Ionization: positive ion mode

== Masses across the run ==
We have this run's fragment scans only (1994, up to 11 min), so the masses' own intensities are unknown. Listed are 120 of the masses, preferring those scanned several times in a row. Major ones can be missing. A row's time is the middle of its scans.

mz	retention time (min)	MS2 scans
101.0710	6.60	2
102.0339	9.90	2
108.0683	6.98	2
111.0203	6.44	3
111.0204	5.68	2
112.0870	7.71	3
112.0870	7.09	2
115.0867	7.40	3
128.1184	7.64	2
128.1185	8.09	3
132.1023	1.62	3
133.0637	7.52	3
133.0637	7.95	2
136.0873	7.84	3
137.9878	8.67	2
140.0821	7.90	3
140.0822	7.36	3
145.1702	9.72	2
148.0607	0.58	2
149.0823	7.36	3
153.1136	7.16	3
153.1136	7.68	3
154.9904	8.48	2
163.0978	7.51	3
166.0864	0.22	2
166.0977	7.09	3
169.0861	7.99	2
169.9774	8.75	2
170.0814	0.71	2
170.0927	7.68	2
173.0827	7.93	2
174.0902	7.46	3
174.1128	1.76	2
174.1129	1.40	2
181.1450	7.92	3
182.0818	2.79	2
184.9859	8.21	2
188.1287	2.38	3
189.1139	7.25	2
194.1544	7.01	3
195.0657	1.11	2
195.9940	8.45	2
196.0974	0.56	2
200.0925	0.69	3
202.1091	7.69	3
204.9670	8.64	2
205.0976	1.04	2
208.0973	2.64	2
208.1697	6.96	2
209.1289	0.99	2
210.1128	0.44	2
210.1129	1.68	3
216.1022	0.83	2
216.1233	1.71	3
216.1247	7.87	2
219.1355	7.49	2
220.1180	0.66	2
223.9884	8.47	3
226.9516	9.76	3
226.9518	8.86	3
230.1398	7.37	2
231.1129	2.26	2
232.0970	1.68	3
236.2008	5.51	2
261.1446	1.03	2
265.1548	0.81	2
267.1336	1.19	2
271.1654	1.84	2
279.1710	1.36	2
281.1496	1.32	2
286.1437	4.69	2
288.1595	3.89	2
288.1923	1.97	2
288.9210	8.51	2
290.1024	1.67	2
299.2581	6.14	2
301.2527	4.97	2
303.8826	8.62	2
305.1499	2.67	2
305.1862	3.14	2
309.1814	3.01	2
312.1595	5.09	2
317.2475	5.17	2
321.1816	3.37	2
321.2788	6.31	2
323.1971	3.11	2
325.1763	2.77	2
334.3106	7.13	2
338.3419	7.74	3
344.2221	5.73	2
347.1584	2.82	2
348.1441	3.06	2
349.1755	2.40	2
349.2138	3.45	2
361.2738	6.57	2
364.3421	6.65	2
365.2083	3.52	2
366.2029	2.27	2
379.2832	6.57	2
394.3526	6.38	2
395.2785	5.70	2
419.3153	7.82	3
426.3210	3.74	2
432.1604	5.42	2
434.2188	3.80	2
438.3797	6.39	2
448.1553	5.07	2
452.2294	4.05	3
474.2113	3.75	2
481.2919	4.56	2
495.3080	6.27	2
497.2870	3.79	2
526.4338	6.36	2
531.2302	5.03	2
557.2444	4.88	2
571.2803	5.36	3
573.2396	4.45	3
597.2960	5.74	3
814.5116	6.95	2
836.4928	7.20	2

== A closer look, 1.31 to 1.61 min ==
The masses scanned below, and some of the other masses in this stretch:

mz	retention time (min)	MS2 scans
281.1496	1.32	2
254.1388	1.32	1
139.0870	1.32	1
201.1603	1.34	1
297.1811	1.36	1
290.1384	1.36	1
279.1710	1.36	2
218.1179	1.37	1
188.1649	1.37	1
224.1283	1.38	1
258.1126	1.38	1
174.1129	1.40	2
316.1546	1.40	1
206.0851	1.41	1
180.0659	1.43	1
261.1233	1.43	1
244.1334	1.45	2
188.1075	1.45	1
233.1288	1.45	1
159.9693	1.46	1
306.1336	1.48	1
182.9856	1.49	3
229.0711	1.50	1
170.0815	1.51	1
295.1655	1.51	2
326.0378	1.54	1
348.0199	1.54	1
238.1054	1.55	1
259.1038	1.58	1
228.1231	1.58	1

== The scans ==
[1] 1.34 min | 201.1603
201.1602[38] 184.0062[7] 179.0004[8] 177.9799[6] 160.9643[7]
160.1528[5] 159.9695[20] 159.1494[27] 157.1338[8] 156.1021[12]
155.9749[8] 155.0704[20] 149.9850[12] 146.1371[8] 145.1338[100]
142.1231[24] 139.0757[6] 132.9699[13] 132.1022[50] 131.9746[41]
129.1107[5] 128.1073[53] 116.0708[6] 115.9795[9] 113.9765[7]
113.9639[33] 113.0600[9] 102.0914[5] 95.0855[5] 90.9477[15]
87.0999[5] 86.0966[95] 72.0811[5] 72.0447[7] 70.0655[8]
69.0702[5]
[M+H]+ of C10H20N2O2; a weak lead is CCC(=O)NCCCCCNC(C)=O or something close to it. The candidate was generated in silico. Estimated probability 0.87. Likely class: Carboxylic acids and derivatives.
Assigned peaks:
- 69.0702 C5H9+
- 70.0655 C4H8N+
- 72.0447 C3H6NO+
- 72.0811 C4H10N+
- 86.0966 C5H12N+
- 95.0855 C7H11+
- 102.0914 C5H12NO+ (loss of C5H9NO)
- 113.0600 C6H9O2+ (loss of C4H12N2)
- 116.0708 C5H10NO2+ (loss of C5H11N)
- 128.1073 C7H14NO+ (loss of C3H7NO)
- 132.1022 C6H14NO2+ (loss of C4H7N)
- 142.1231 C8H16NO+ (loss of C2H5NO)
- 145.1338 C7H17N2O+ (loss of C3H4O)
- 156.1021 C8H14NO2+ (loss of C2H7N)
- 157.1338 C8H17N2O+ (loss of C2H4O)
- 159.1494 C8H19N2O+ (loss of C2H2O)
- 201.1602 C10H21N2O2+ (precursor)

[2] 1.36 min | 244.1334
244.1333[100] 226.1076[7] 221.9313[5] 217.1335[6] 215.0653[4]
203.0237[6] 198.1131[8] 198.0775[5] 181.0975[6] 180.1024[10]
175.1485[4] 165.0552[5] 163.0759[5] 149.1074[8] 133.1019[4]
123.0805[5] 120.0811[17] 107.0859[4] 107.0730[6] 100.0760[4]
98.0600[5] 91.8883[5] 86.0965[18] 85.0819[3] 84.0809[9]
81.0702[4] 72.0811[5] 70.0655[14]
Best ion formula, uncertain: C15H18NO2+. Estimated probability 0.88.
Assigned peaks:
- 70.0655 C4H8N+
- 72.0811 C4H10N+
- 81.0702 C6H9+
- 84.0809 C5H10N+
- 86.0965 C5H12N+
- 98.0600 C5H8NO+
- 100.0760 C5H10NO+
- 107.0730 C7H9N+•
- 107.0859 C8H11+
- 120.0811 C8H10N+
- 123.0805 C8H11O+
- 133.1019 C10H13+
- 163.0759 C10H11O2+ (loss of C5H7N)
- 180.1024 C10H14NO2+ (loss of C5H4)
- 244.1333 C15H18NO2+ (precursor)

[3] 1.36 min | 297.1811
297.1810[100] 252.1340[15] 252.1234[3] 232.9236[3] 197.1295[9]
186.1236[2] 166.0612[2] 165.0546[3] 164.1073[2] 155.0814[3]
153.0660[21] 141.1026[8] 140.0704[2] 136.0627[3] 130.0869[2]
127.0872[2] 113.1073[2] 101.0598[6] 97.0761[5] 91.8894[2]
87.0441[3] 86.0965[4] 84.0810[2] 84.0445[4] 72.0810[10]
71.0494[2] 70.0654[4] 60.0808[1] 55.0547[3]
Composition C15H25N2O4+; not identified further. Estimated probability 0.95.
Assigned peaks:
- 55.0547 C4H7+
- 60.0808 C3H10N+
- 70.0654 C4H8N+
- 71.0494 C4H7O+
- 72.0810 C4H10N+
- 84.0445 C4H6NO+
- 84.0810 C5H10N+
- 86.0965 C5H12N+
- 87.0441 C4H7O2+
- 97.0761 C5H9N2+
- 101.0598 C5H9O2+
- 113.1073 C6H13N2+
- 127.0872 C6H11N2O+
- 130.0869 C6H12NO2+
- 136.0627 C7H8N2O+•
- 140.0704 C7H10NO2+
- 141.1026 C7H13N2O+
- 153.0660 C7H9N2O2+
- 155.0814 C7H11N2O2+
- 164.1073 C10H14NO+
- 165.0546 C9H9O3+
- 197.1295 C10H17N2O2+
- 252.1234 C13H18NO4+ (loss of C2H7N)
- 297.1810 C15H25N2O4+ (precursor)

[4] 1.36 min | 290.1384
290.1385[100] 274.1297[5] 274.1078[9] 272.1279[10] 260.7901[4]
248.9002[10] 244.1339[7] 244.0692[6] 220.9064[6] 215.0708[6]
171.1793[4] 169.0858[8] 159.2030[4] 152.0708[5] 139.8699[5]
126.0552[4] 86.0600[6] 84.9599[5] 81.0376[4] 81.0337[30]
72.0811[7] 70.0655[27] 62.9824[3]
C16H20NO4+; most likely C16H19NO4 as [M+H]+. No structure assigned. Estimated probability 0.92.
Assigned peaks:
- 70.0655 C4H8N+
- 72.0811 C4H10N+
- 81.0337 C5H5O+
- 86.0600 C4H8NO+
- 126.0552 C6H8NO2+
- 152.0708 C8H10NO2+
- 169.0858 C9H13O3+
- 215.0708 C13H11O3+ (loss of C3H9NO)
- 244.1339 C15H18NO2+ (loss of CH2O2)
- 272.1279 C16H18NO3+ (loss of H2O)
- 274.1078 C15H16NO4+ (loss of CH4)
- 290.1385 C16H20NO4+ (precursor)

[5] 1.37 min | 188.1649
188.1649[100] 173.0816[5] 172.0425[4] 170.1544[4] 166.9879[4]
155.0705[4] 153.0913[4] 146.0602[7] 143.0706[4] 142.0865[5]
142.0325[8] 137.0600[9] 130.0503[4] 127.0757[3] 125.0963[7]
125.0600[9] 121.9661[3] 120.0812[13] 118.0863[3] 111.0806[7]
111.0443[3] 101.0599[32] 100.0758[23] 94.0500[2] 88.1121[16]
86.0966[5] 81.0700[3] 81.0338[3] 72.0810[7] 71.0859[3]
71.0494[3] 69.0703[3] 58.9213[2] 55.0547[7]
C10H22NO2+; most likely C10H21NO2 as [M+H]+. No structure assigned. Estimated probability 0.91.
Assigned peaks:
- 55.0547 C4H7+
- 69.0703 C5H9+
- 71.0494 C4H7O+
- 71.0859 C5H11+
- 72.0810 C4H10N+
- 81.0338 C5H5O+
- 81.0700 C6H9+
- 86.0966 C5H12N+
- 88.1121 C5H14N+
- 100.0758 C5H10NO+ (loss of C5H12O)
- 101.0599 C5H9O2+ (loss of C5H13N)
- 111.0806 C7H11O+
- 118.0863 C5H12NO2+ (loss of C5H10)
- 125.0963 C8H13O+
- 170.1544 C10H20NO+ (loss of H2O)
- 188.1649 C10H22NO2+ (precursor)

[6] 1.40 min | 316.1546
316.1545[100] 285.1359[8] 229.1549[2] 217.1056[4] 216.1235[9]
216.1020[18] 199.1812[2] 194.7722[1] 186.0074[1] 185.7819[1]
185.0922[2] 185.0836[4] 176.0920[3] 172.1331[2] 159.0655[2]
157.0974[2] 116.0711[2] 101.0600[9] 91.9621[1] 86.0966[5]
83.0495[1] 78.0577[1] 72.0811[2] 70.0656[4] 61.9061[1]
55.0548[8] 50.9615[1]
Composition C18H22NO4+; not identified further. Estimated probability 0.98.
Assigned peaks:
- 55.0548 C4H7+
- 70.0656 C4H8N+
- 72.0811 C4H10N+
- 83.0495 C5H7O+
- 86.0966 C5H12N+
- 101.0600 C5H9O2+
- 116.0711 C5H10NO2+
- 159.0655 C7H11O4+
- 176.0920 C7H14NO4+
- 185.0836 C12H11NO+•
- 216.1020 C13H14NO2+
- 216.1235 C10H18NO4+
- 285.1359 C17H19NO3+•
- 316.1545 C18H22NO4+ (precursor)

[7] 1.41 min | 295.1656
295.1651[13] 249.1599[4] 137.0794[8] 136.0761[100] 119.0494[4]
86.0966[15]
[M+H]+ of C15H22N2O4: H-Tyr-Leu-OH, CC(C)CC(NC(=O)C(N)Cc1ccc(O)cc1)C(=O)O, or an isomer much like it. Estimated probability 0.91. Likely class: Carboxylic acids and derivatives.
Candidates for C15H22N2O4 [M+H]+, with the chance of each:
- H-Tyr-Leu-OH, CC(C)CC(NC(=O)C(N)Cc1ccc(O)cc1)C(=O)O (32%)
- H-Tyr-Ile-OH, CCC(C)C(NC(=O)C(N)Cc1ccc(O)cc1)C(=O)O (9%)
- not listed (59%)
Assigned peaks:
- 86.0966 C5H12N+
- 119.0494 C8H7O+
- 136.0761 C8H10NO+
- 249.1599 C14H21N2O2+ (loss of CH2O2)
- 295.1651 C15H23N2O4+ (precursor)

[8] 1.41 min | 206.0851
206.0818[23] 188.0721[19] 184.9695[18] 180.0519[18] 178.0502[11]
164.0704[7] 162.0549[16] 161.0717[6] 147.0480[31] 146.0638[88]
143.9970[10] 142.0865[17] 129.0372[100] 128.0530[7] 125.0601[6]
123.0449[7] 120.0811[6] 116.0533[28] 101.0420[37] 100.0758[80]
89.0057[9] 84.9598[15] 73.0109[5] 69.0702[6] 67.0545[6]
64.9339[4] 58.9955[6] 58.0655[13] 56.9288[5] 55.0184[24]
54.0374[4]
C8H16NO3S+; most likely C8H15NO3S as [M+H]+. No structure assigned. Estimated probability 0.89. Likely class: Carboxylic acids and derivatives.
Candidates for C8H15NO3S [M+H]+, with the chance of each:
- 3-[(2R)-2-acetamidopropyl]sulfanylpropanoic acid, CC(=O)NC(C)CSCCC(=O)O (12%)
- 3-(3-acetamidopropylsulfanyl)propanoic acid, CC(=O)NCCCSCCC(=O)O (8%)
- not listed (80%)
Assigned peaks:
- 55.0184 C3H3O+
- 58.0655 C3H8N+
- 58.9955 C2H3S+
- 67.0545 C5H7+
- 69.0702 C5H9+
- 73.0109 C3H5S+
- 89.0057 C3H5OS+
- 100.0758 C5H10NO+
- 101.0420 C5H9S+
- 116.0533 C5H10NS+ (loss of C3H6O3)
- 120.0811 C8H10N+
- 123.0449 C7H7O2+
- 125.0601 C7H9O2+
- 128.0530 C6H10NS+ (loss of C2H6O3)
- 129.0372 C6H9OS+ (loss of C2H7NO2)
- 142.0865 C7H12NO2+ (loss of CH4OS)
- 146.0638 C6H12NOS+ (loss of C2H4O2)
- 147.0480 C6H11O2S+ (loss of C2H5NO)

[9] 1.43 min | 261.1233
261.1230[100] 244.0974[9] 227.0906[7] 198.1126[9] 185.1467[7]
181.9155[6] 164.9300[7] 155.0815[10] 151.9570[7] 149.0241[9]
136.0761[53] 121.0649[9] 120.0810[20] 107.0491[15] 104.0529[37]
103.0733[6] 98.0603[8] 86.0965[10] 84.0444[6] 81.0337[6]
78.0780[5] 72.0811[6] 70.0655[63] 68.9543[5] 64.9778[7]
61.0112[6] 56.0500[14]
[M+H]+ of C14H16N2O3: cyclo(tyrosyl-prolyl), O=C1NC(Cc2ccc(O)cc2)C(=O)N2CCCC12, or an isomer much like it. Estimated probability 0.93. Likely class: Carboxylic acids and derivatives.
Assigned peaks:
- 56.0500 C3H6N+
- 70.0655 C4H8N+
- 72.0811 C4H10N+
- 81.0337 C5H5O+
- 84.0444 C4H6NO+
- 86.0965 C5H12N+
- 98.0603 C5H8NO+
- 107.0491 C7H7O+
- 120.0810 C8H10N+
- 121.0649 C8H9O+
- 136.0761 C8H10NO+
- 149.0241 C8H5O3+
- 155.0815 C7H11N2O2+
- 244.0974 C14H14NO3+ (loss of NH3)
- 261.1230 C14H17N2O3+ (precursor)

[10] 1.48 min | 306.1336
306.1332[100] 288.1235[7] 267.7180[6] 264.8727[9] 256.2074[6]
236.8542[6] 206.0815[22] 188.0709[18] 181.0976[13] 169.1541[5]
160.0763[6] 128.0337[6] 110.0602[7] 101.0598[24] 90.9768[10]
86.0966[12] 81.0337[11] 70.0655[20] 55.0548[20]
Best ion formula, uncertain: C16H20NO5+. Estimated probability 0.78.
Assigned peaks:
- 55.0548 C4H7+
- 70.0655 C4H8N+
- 81.0337 C5H5O+
- 86.0966 C5H12N+
- 101.0598 C5H9O2+
- 110.0602 C6H8NO+
- 128.0337 C5H6NO3+
- 160.0763 C10H10NO+
- 188.0709 C11H10NO2+
- 206.0815 C11H12NO3+
- 288.1235 C16H18NO4+ (loss of H2O)
- 306.1332 C16H20NO5+ (precursor)

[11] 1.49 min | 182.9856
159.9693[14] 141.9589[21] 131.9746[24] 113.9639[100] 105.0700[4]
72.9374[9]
Likely inorganic or metal-containing ion. Estimated probability 0.80.

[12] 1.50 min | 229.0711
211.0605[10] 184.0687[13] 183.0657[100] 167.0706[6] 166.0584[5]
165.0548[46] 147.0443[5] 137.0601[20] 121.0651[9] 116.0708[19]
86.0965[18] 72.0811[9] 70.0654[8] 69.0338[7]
Neutral losses: CH2O2 to 183.0657, CH2O2 + H2O to 165.0548. Small ions: 137.0601 C8H9O2+, 121.0651 C8H9O+, 70.0654 C4H8N+, 69.0338 C4H5O+.

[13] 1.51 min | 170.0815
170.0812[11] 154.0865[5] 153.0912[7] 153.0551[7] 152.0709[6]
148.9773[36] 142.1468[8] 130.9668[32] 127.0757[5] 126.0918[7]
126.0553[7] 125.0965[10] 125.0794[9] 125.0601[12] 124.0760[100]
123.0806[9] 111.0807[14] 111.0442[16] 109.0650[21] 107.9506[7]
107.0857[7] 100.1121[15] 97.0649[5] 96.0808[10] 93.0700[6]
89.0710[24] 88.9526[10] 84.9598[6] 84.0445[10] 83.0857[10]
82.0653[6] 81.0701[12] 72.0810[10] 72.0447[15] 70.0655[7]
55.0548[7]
Best ion formula, uncertain: C8H12NO3+. Estimated probability 0.77.
Assigned peaks:
- 55.0548 C4H7+
- 70.0655 C4H8N+
- 72.0447 C3H6NO+ (loss of C5H6O2)
- 72.0810 C4H10N+ (loss of C4H2O3)
- 81.0701 C6H9+ (loss of C2H3NO3)
- 82.0653 C5H8N+ (loss of C3H4O3)
- 83.0857 C6H11+ (loss of C2HNO3)
- 84.0445 C4H6NO+ (loss of C4H6O2)
- 93.0700 C7H9+ (loss of CH3NO3)
- 96.0808 C6H10N+ (loss of C2H2O3)
- 97.0649 C6H9O+ (loss of C2H3NO2)
- 109.0650 C7H9O+ (loss of CH3NO2)
- 111.0442 C6H7O2+ (loss of C2H5NO)
- 111.0807 C7H11O+ (loss of CHNO2)
- 124.0760 C7H10NO+ (loss of CH2O2)
- 125.0601 C7H9O2+ (loss of CH3NO)
- 126.0553 C6H8NO2+ (loss of C2H4O)
- 126.0918 C7H12NO+ (loss of CO2)
- 127.0757 C7H11O2+ (loss of HNCO)
- 152.0709 C8H10NO2+ (loss of H2O)
- 153.0551 C8H9O3+ (loss of NH3)
- 170.0812 C8H12NO3+ (precursor)

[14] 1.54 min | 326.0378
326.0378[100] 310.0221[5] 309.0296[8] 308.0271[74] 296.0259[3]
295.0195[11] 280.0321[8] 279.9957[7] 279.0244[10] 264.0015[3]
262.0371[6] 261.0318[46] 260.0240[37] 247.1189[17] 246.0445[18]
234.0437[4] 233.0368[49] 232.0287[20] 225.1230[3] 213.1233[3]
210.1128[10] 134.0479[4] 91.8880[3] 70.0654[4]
Likely Urothion, CSc1c(C(O)CO)sc2nc3nc(N)[nH]c(=O)c3nc12 (C11H11N5O3S2, [M+H]+). Estimated probability 0.75. Likely class: Pteridines and derivatives.
Candidates for C11H11N5O3S2 [M+H]+, with the chance of each:
- Urothion, CSc1c(C(O)CO)sc2nc3nc(N)[nH]c(=O)c3nc12 (75%)
- not listed (25%)
Assigned peaks:
- 70.0654 C4H8N+
- 232.0287 C9H6N5OS+ (loss of C2H6O2S)
- 233.0368 C9H7N5OS+•
- 246.0445 C10H8N5OS+ (loss of CH4O2S)
- 260.0240 C10H6N5O2S+
- 261.0318 C10H7N5O2S+•
- 264.0015 C9H6N5OS2+ (loss of C2H6O2)
- 279.0244 C10H9N5OS2+•
- 279.9957 C9H6N5O2S2+ (loss of C2H6O)
- 280.0321 C10H10N5OS2+ (loss of CH2O2)
- 295.0195 C10H9N5O2S2+•
- 308.0271 C11H10N5O2S2+ (loss of H2O)
- 326.0378 C11H12N5O3S2+ (precursor)

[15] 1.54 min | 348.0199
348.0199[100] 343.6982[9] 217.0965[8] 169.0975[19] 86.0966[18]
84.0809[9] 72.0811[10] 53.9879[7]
Appears at about the same time as scan 14, and the two masses fit one molecule, C11H11N5O3S2, as [M+H]+ there and [M+Na]+ here. That would make the ion C11H11N5NaO3S2+.

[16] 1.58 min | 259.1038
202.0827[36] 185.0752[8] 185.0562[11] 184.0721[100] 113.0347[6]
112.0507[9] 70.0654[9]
Neutral losses: C2H5NO2 to 184.0721. Small ions: 113.0347 C4H5N2O2+, 112.0507 C4H6N3O+, 70.0654 C4H8N+. Tentative formulas, best first: C9H15N4O5+, score 0.49.

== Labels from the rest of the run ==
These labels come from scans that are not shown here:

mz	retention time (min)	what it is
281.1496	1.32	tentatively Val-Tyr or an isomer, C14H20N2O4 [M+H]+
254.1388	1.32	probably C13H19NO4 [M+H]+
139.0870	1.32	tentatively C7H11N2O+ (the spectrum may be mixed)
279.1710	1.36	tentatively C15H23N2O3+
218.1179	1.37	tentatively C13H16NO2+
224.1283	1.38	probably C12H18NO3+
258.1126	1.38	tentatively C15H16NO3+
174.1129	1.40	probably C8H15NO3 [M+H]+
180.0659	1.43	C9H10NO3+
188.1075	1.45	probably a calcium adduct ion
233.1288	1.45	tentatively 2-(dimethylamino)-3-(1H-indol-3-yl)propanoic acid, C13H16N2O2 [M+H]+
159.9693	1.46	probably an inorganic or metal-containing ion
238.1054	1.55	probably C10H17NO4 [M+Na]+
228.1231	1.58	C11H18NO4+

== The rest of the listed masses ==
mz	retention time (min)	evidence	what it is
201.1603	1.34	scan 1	tentatively CCC(=O)NCCCCCNC(C)=O or an isomer, C10H20N2O2 [M+H]+
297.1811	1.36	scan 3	C15H25N2O4+
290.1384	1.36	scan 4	probably C16H19NO4 [M+H]+
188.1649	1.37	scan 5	probably C10H21NO2 [M+H]+
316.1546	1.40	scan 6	C18H22NO4+
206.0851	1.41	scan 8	probably C8H15NO3S [M+H]+
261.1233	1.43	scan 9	cyclo(tyrosyl-prolyl) or an isomer, C14H16N2O3 [M+H]+
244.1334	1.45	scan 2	tentatively C15H18NO2+
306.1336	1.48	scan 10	tentatively C16H20NO5+
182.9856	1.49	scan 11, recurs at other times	probably an inorganic or metal-containing ion (perhaps background, or a peak's tail)
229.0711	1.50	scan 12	no label
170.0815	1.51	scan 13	tentatively C8H12NO3+
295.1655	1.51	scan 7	H-Tyr-Leu-OH or an isomer, C15H22N2O4 [M+H]+
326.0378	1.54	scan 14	likely Urothion, C11H11N5O3S2 [M+H]+
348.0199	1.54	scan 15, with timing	probably [M+Na]+ of the molecule that gives 326.0378 (likely Urothion)
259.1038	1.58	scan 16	no label

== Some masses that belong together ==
- At 1.54 min, 2 masses probably come from one molecule, likely Urothion (C11H11N5O3S2): 326.0378 [M+H]+ and 348.0199 [M+Na]+.